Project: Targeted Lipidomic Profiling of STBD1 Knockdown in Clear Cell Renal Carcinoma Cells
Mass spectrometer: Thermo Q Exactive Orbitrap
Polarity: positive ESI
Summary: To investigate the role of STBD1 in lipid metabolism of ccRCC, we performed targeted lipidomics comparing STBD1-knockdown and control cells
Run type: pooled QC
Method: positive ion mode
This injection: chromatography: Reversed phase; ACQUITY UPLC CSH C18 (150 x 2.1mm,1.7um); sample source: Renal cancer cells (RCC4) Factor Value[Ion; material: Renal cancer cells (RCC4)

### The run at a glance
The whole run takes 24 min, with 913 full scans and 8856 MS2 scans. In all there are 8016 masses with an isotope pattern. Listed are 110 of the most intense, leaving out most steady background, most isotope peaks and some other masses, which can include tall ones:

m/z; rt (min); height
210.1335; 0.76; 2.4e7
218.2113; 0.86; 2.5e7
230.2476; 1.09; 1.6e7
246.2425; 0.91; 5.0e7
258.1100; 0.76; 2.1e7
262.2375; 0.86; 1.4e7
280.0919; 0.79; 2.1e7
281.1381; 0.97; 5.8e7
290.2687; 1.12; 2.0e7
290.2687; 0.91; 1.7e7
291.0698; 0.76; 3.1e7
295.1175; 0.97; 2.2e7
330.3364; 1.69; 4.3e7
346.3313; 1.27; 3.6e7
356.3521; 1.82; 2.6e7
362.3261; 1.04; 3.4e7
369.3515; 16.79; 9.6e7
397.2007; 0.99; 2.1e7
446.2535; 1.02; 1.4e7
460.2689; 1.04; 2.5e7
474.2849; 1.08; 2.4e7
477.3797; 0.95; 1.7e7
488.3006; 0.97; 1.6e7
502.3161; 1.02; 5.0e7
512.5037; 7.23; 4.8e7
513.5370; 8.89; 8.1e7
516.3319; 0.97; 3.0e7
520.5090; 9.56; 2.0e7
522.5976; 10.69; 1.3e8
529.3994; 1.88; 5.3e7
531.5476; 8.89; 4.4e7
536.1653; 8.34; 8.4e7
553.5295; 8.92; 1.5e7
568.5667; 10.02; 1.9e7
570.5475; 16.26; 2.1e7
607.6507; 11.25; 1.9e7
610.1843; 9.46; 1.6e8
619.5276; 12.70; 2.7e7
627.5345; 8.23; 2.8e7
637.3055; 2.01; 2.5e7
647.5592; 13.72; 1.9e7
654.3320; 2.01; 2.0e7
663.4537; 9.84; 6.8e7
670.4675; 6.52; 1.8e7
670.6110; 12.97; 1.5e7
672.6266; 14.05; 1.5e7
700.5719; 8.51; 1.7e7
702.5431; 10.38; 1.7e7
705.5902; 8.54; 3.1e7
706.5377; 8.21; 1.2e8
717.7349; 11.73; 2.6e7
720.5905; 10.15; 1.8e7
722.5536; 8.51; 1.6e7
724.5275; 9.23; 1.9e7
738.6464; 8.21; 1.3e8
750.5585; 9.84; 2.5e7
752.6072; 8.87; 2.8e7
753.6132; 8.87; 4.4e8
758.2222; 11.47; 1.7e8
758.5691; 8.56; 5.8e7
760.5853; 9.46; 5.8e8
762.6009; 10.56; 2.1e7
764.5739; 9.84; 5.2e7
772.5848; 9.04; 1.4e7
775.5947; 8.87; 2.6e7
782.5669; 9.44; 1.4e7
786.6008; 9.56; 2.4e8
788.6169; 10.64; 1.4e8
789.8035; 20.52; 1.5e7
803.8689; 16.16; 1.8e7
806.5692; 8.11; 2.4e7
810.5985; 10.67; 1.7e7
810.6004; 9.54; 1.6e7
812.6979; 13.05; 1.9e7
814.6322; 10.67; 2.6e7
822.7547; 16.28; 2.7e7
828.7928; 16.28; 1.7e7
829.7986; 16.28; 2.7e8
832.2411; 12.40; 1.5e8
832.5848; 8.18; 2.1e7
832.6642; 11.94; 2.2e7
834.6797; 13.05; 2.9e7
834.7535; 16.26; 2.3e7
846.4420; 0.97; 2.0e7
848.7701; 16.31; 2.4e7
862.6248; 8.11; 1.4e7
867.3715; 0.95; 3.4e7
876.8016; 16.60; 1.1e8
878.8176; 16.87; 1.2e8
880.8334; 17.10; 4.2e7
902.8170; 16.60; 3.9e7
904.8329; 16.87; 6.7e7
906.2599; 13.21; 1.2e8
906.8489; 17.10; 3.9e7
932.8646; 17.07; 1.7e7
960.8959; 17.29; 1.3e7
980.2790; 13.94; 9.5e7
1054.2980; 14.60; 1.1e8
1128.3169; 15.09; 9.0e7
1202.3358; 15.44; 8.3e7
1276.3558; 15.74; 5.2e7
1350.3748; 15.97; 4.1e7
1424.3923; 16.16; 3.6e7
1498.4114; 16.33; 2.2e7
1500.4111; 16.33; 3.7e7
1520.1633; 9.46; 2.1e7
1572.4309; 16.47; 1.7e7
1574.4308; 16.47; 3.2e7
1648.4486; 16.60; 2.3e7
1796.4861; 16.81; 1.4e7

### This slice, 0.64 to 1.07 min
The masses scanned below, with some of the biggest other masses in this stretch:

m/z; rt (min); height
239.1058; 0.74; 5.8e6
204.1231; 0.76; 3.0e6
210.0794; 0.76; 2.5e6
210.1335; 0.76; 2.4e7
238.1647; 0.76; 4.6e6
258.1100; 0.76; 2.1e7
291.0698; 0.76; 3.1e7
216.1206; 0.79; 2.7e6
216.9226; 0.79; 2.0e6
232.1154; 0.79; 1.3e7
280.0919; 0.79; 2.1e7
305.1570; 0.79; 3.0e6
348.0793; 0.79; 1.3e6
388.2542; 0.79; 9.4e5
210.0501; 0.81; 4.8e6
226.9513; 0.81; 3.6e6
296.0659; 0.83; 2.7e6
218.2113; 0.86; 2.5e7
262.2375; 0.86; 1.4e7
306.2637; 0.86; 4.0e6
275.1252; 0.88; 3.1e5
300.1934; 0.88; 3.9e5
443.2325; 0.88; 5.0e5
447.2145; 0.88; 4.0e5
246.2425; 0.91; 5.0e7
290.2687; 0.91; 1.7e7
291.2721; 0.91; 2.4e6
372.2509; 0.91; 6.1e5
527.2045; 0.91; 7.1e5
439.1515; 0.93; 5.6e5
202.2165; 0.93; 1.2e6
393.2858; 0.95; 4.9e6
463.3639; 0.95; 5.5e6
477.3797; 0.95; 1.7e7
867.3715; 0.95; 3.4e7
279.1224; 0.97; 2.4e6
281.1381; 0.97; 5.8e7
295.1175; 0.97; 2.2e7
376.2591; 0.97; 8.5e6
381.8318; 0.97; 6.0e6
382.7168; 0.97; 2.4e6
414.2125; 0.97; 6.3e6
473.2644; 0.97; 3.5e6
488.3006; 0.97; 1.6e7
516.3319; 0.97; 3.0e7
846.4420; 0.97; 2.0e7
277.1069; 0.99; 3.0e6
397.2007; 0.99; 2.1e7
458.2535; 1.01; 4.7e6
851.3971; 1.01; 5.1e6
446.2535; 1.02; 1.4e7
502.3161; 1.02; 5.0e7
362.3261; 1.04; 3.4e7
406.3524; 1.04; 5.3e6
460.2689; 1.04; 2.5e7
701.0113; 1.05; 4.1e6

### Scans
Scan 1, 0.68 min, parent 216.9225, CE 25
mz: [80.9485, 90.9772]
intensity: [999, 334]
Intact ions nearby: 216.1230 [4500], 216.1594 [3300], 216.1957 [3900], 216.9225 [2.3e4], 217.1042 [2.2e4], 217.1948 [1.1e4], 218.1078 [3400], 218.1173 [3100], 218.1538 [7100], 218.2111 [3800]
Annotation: Likely salt cluster ion: C2H2O4ClNa4+. Confidence 0.97. The spectrum may be mixed.

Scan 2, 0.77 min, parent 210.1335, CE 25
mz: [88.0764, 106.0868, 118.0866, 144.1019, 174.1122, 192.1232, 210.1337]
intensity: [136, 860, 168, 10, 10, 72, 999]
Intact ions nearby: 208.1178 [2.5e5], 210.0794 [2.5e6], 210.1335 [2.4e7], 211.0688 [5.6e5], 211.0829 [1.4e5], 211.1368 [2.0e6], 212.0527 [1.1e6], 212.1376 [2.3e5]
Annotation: [M+H]+ of C8H19NO5; best candidate, uncertain: bis-tris, OCCN(CCO)C(CO)(CO)CO. Confidence 0.66. Likely class: Organonitrogen compounds.
Chance of each structure for C8H19NO5 [M+H]+: bis-tris, OCCN(CCO)C(CO)(CO)CO 0.66; other 0.34
Peak assignments: 88.0764 C4H10NO+; 106.0868 C4H12NO2+; 118.0866 C5H12NO2+; 192.1232 C8H18NO4+; 210.1337 C8H20NO5+ precursor

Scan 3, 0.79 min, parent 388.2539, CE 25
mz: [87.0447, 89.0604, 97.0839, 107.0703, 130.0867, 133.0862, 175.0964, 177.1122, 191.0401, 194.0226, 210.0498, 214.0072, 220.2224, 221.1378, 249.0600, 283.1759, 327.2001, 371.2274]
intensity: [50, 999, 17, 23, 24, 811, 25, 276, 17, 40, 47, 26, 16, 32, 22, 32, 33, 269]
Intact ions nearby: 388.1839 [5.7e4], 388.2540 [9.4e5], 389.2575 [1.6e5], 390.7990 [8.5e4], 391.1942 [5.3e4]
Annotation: Best structure, with high confidence: Octaethylene glycol, OCCOCCOCCOCCOCCOCCOCCOCCO (C16H34O9, [M+NH4]+). Confidence 0.90.
Chance of each structure for C16H34O9 [M+NH4]+: Octaethylene glycol, OCCOCCOCCOCCOCCOCCOCCOCCO 0.90; other 0.10
Peak assignments: 87.0447 C4H7O2+; 89.0604 C4H9O2+ (piece *CCOCCO); 133.0862 C6H13O3+ (piece *CCOCCOCCO); 177.1122 C8H17O4+ (piece *CCOCCOCCOCCO)

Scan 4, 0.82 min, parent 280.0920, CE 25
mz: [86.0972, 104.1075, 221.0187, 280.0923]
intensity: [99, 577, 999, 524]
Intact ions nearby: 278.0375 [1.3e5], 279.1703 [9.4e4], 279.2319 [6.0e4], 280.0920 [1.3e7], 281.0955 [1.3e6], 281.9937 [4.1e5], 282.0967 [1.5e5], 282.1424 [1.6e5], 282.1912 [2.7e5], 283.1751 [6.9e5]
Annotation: Best structure, with high confidence: Glycero-3-phosphocholine, C[N+](C)(C)CCOP(=O)([O-])OCC(O)CO (C8H20NO6P, [M+Na]+). Confidence 0.98.
Chance of each structure for C8H20NO6P [M+Na]+: Glycero-3-phosphocholine, C[N+](C)(C)CCOP(=O)([O-])OCC(O)CO 0.98; other 0.02
Peak assignments: 86.0972 C5H12N+; 104.1075 C5H14NO+ choline; 221.0187 C5H11NaO6P+ (piece *CCOP(=O)([O-])OCC(O)CO); 280.0923 C8H20NNaO6P+ precursor

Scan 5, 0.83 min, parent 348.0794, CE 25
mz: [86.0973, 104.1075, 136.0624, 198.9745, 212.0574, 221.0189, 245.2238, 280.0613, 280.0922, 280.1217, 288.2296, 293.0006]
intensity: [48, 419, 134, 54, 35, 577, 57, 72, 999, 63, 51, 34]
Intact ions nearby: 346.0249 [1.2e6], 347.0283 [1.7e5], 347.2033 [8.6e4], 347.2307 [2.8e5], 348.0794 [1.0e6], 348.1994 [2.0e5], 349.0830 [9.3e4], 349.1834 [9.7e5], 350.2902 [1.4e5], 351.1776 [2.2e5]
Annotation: Small ions: 136.0624 C5H6N5+, 104.1075 C5H14NO+. No formula scored well. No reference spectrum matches.

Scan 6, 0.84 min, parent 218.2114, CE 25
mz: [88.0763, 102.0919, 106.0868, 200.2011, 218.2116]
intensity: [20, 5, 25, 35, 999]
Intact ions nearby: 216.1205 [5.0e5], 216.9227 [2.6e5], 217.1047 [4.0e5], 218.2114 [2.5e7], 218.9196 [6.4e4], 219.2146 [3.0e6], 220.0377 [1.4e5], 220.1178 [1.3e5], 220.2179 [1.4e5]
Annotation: The ion is C12H28NO2+. Confidence 1.00.
Peak assignments: 200.2011 C12H26NO+; 218.2116 C12H28NO2+ precursor

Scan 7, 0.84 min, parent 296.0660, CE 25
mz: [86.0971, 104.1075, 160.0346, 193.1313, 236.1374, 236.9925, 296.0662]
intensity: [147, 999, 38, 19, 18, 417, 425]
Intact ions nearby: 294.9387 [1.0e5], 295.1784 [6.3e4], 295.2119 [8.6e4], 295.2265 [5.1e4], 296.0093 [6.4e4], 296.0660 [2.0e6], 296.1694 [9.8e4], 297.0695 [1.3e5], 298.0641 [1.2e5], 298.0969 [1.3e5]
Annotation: Best structure, with high confidence: Glycero-3-phosphocholine, C[N+](C)(C)CCOP(=O)([O-])OCC(O)CO (C8H20NO6P, [M+K]+). Confidence 0.95.
Chance of each structure for C8H20NO6P [M+K]+: Glycero-3-phosphocholine, C[N+](C)(C)CCOP(=O)([O-])OCC(O)CO 0.95; other 0.05
Peak assignments: 86.0971 C5H12N+; 104.1075 C5H14NO+ choline; 296.0662 C8H20KNO6P+ precursor

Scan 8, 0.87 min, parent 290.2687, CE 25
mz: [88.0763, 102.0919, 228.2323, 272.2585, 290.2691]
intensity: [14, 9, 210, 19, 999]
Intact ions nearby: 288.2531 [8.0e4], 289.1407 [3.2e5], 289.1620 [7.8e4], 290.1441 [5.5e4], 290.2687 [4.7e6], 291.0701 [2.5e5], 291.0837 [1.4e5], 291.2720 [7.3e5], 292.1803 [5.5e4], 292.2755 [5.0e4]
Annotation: Ion C16H36NO3+, likely [M+H]+ of C16H35NO3; structure open. Confidence 0.81.
Chance of each structure for C16H35NO3 [M+H]+: N,N-bis(2-hydroxyethyl)dodecan-1-amine oxide, CCCCCCCCCCCC[N+]([O-])(CCO)CCO 0.23; 2-[decyl-[2-(2-hydroxyethoxy)ethyl]amino]ethanol, CCCCCCCCCCN(CCO)CCOCCO 0.21; 1-[bis(2-hydroxyethyl)amino]dodecan-2-ol, CCCCCCCCCCC(O)CN(CCO)CCO 0.05; other 0.51
Peak assignments: 88.0763 C4H10NO+; 102.0919 C5H12NO+; 228.2323 C14H30NO+; 290.2691 C16H36NO3+ precursor

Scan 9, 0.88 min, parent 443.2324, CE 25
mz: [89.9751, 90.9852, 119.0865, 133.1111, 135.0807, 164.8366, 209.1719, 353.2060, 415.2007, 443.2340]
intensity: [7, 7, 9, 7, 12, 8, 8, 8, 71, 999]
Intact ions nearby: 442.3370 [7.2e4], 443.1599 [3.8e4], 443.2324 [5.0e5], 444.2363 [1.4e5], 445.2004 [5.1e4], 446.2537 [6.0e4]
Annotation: The ion is C28H31N2O3+.

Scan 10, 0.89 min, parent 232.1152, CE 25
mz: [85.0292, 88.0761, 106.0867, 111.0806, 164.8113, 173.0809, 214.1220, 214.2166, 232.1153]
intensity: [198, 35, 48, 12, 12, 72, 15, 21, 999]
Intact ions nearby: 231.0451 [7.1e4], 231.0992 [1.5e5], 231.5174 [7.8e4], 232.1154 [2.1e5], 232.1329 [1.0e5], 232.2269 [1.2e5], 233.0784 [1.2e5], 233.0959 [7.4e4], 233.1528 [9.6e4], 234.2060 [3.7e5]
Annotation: Elutes with scan 2, and together they fit one molecule, C8H19NO5, as [M+H]+ there and [M+Na]+ here. [M+Na]+ of C8H19NO5; best candidate, uncertain: bis-tris, OCCN(CCO)C(CO)(CO)CO. Another ion of the same compound would help confirm this. Confidence 0.60. The spectrum may be mixed.
Peak assignments: 85.0292 C4H5O2+; 88.0761 C4H10NO+; 106.0867 C4H12NO2+; 111.0806 C7H11O+; 173.0809 C8H13O4+; 232.1153 C8H19NNaO5+ precursor

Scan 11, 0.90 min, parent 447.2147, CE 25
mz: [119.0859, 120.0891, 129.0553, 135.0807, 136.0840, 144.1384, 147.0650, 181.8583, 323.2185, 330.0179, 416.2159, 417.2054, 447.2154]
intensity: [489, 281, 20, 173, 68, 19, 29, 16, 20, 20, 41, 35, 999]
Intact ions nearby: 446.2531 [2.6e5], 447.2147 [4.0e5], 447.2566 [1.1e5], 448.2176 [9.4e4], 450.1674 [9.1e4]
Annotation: Small ions: 135.0807 C9H11O+, 119.0859 C9H11+. No formula scored well. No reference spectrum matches.

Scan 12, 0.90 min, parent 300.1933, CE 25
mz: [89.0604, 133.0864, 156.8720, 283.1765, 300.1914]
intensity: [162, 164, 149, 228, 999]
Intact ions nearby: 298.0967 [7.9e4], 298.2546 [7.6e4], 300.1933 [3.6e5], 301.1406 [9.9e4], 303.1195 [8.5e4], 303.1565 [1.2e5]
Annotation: The ion is C14H31KNO3+. Another ion of the same compound would help confirm this.

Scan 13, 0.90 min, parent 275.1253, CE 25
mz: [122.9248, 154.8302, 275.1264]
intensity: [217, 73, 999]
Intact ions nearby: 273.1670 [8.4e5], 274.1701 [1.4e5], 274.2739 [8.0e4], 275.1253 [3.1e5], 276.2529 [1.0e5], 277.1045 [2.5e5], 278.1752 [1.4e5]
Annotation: Best ion formula, uncertain: C11H24KO5+. Another ion of the same compound would help confirm this.

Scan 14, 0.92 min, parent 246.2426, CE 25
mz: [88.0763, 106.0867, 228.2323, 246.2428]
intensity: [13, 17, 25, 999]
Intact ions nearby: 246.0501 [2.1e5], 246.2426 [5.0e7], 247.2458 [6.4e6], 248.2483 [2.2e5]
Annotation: The ion is C14H32NO2+. Confidence 1.00.
Peak assignments: 228.2323 C14H30NO+; 246.2428 C14H32NO2+ precursor

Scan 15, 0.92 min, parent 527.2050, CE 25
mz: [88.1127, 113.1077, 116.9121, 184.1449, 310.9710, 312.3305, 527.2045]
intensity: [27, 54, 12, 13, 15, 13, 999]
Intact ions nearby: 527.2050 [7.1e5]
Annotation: Small ions: 113.1077 C6H13N2+, 88.1127 C5H14N+. No formula scored well. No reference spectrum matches.

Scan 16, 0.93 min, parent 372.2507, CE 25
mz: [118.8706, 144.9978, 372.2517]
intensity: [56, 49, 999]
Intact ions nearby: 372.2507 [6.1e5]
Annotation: Best ion formula, uncertain: C18H39KNO4+. Another ion of the same compound would help confirm this.

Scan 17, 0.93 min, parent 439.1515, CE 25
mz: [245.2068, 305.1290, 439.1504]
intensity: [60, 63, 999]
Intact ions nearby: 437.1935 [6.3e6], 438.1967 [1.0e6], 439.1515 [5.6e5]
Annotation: Best ion formula, uncertain: C23H28KO6+. Another ion of the same compound would help confirm this.

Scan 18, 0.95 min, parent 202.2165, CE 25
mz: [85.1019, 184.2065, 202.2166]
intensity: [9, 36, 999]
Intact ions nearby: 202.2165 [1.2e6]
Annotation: The ion is C12H28NO+. Confidence 0.99.
Peak assignments: 85.1019 C6H13+; 184.2065 C12H26N+; 202.2166 C12H28NO+ precursor

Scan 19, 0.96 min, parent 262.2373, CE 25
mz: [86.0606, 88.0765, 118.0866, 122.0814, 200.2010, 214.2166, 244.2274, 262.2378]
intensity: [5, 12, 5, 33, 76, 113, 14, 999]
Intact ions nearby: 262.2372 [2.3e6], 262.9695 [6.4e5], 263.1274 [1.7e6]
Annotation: [M+H]+ of C14H31NO3; best candidate, uncertain: 2-[2-(2-hydroxyethoxy)ethyl-octylamino]ethanol, CCCCCCCCN(CCO)CCOCCO. Confidence 0.59. Likely class: Organonitrogen compounds. A better scan would help confirm this.
Chance of each structure for C14H31NO3 [M+H]+: 2-[2-(2-hydroxyethoxy)ethyl-octylamino]ethanol, CCCCCCCCN(CCO)CCOCCO 0.59; other 0.41
Peak assignments: 86.0606 C4H8NO+; 88.0765 C4H10NO+; 118.0866 C5H12NO2+; 122.0814 C4H12NO3+; 200.2010 C12H26NO+; 214.2166 C13H28NO+; 244.2274 C14H30NO2+; 262.2378 C14H32NO3+ precursor

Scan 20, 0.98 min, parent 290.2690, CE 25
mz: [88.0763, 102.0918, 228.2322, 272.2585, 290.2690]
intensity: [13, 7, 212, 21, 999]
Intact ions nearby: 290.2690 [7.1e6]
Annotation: Ion C16H36NO3+, likely [M+H]+ of C16H35NO3; structure open. Confidence 0.81.
Chance of each structure for C16H35NO3 [M+H]+: N,N-bis(2-hydroxyethyl)dodecan-1-amine oxide, CCCCCCCCCCCC[N+]([O-])(CCO)CCO 0.23; 2-[decyl-[2-(2-hydroxyethoxy)ethyl]amino]ethanol, CCCCCCCCCCN(CCO)CCOCCO 0.21; 1-[bis(2-hydroxyethyl)amino]dodecan-2-ol, CCCCCCCCCCC(O)CN(CCO)CCO 0.05; other 0.51
Peak assignments: 88.0763 C4H10NO+; 228.2322 C14H30NO+; 290.2690 C16H36NO3+ precursor

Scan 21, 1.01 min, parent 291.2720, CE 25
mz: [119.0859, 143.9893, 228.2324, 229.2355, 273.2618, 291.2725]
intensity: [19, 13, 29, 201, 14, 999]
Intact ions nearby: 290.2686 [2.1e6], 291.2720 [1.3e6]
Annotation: The ion is C16H36NO3+. What was isolated is the M+1 isotope of that ion.

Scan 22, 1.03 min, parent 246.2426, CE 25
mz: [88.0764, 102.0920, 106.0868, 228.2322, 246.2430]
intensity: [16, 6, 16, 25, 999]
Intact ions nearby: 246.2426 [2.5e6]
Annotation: The ion is C14H32NO2+. Confidence 1.00.

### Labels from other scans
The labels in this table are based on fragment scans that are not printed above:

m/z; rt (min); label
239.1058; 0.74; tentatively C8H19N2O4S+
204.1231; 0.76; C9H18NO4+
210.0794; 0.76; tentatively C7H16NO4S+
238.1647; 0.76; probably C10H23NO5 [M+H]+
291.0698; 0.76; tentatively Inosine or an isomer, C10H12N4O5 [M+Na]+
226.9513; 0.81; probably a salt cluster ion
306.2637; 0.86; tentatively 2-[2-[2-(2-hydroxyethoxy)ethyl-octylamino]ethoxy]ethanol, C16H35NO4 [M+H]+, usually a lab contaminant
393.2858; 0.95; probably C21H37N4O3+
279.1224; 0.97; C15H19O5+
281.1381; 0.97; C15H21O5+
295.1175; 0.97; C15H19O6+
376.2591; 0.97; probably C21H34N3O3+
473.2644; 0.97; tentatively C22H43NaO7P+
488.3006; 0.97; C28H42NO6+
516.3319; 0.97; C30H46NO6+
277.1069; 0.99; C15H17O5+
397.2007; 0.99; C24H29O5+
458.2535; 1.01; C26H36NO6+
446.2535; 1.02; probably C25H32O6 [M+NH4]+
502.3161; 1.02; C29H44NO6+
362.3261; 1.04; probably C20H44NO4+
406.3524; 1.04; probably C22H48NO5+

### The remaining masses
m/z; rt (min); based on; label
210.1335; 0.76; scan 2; tentatively bis-tris, C8H19NO5 [M+H]+, usually a lab contaminant
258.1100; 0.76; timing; probably [M+H]+ of the molecule that gives 280.0919 (Glycero-3-phosphocholine)
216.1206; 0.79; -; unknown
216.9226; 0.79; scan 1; probably a salt cluster ion
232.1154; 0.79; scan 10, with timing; probably [M+Na]+ of the molecule that gives 210.1335 (tentatively bis-tris), usually a lab contaminant
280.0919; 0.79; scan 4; Glycero-3-phosphocholine, C8H20NO6P [M+Na]+
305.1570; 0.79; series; probably a PEG-type polymer or detergent, in a series with steps of C2H4O
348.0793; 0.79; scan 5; unknown
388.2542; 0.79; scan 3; Octaethylene glycol, C16H34O9 [M+NH4]+, usually a lab contaminant
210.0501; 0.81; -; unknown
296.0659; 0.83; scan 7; Glycero-3-phosphocholine, C8H20NO6P [M+K]+
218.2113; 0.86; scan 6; C12H28NO2+
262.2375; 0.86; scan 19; tentatively 2-[2-(2-hydroxyethoxy)ethyl-octylamino]ethanol, C14H31NO3 [M+H]+, usually a lab contaminant
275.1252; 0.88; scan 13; tentatively C11H24KO5+
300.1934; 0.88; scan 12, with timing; probably [M+K]+ of the molecule that gives 262.2375 (C14H31NO3), usually a lab contaminant
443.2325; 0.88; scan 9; probably C28H31N2O3+
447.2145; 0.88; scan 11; unknown
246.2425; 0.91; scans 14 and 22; C14H32NO2+, in a PEG-type series, so probably a contaminant
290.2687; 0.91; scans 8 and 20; probably C16H35NO3 [M+H]+, in a PEG-type series, so probably a contaminant
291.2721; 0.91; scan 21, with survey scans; probably an isotope peak of 290.2687
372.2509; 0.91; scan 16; tentatively C18H39KNO4+
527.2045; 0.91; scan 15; unknown
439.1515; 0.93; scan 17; tentatively C23H28KO6+
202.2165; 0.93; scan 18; C12H28NO+, in a PEG-type series, so probably a contaminant
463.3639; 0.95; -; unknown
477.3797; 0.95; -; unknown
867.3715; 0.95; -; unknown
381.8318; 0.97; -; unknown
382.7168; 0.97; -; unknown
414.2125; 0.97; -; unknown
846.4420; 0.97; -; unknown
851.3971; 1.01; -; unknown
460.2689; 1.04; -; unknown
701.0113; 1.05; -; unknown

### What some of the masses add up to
- At 0.76 min, 2 masses probably come from one molecule, tentatively bis-tris (C8H19NO5), usually a lab contaminant: 210.1335 [M+H]+ and 232.1154 [M+Na]+.
- At 0.79 min, 2 masses probably come from one molecule, Glycero-3-phosphocholine (C8H20NO6P): 280.0919 [M+Na]+ and 258.1100 [M+H]+.
- At 0.86 min, 2 masses probably come from one molecule, tentatively 2-[2-(2-hydroxyethoxy)ethyl-octylamino]ethanol (C14H31NO3), usually a lab contaminant: 262.2375 [M+H]+ and 300.1934 [M+K]+.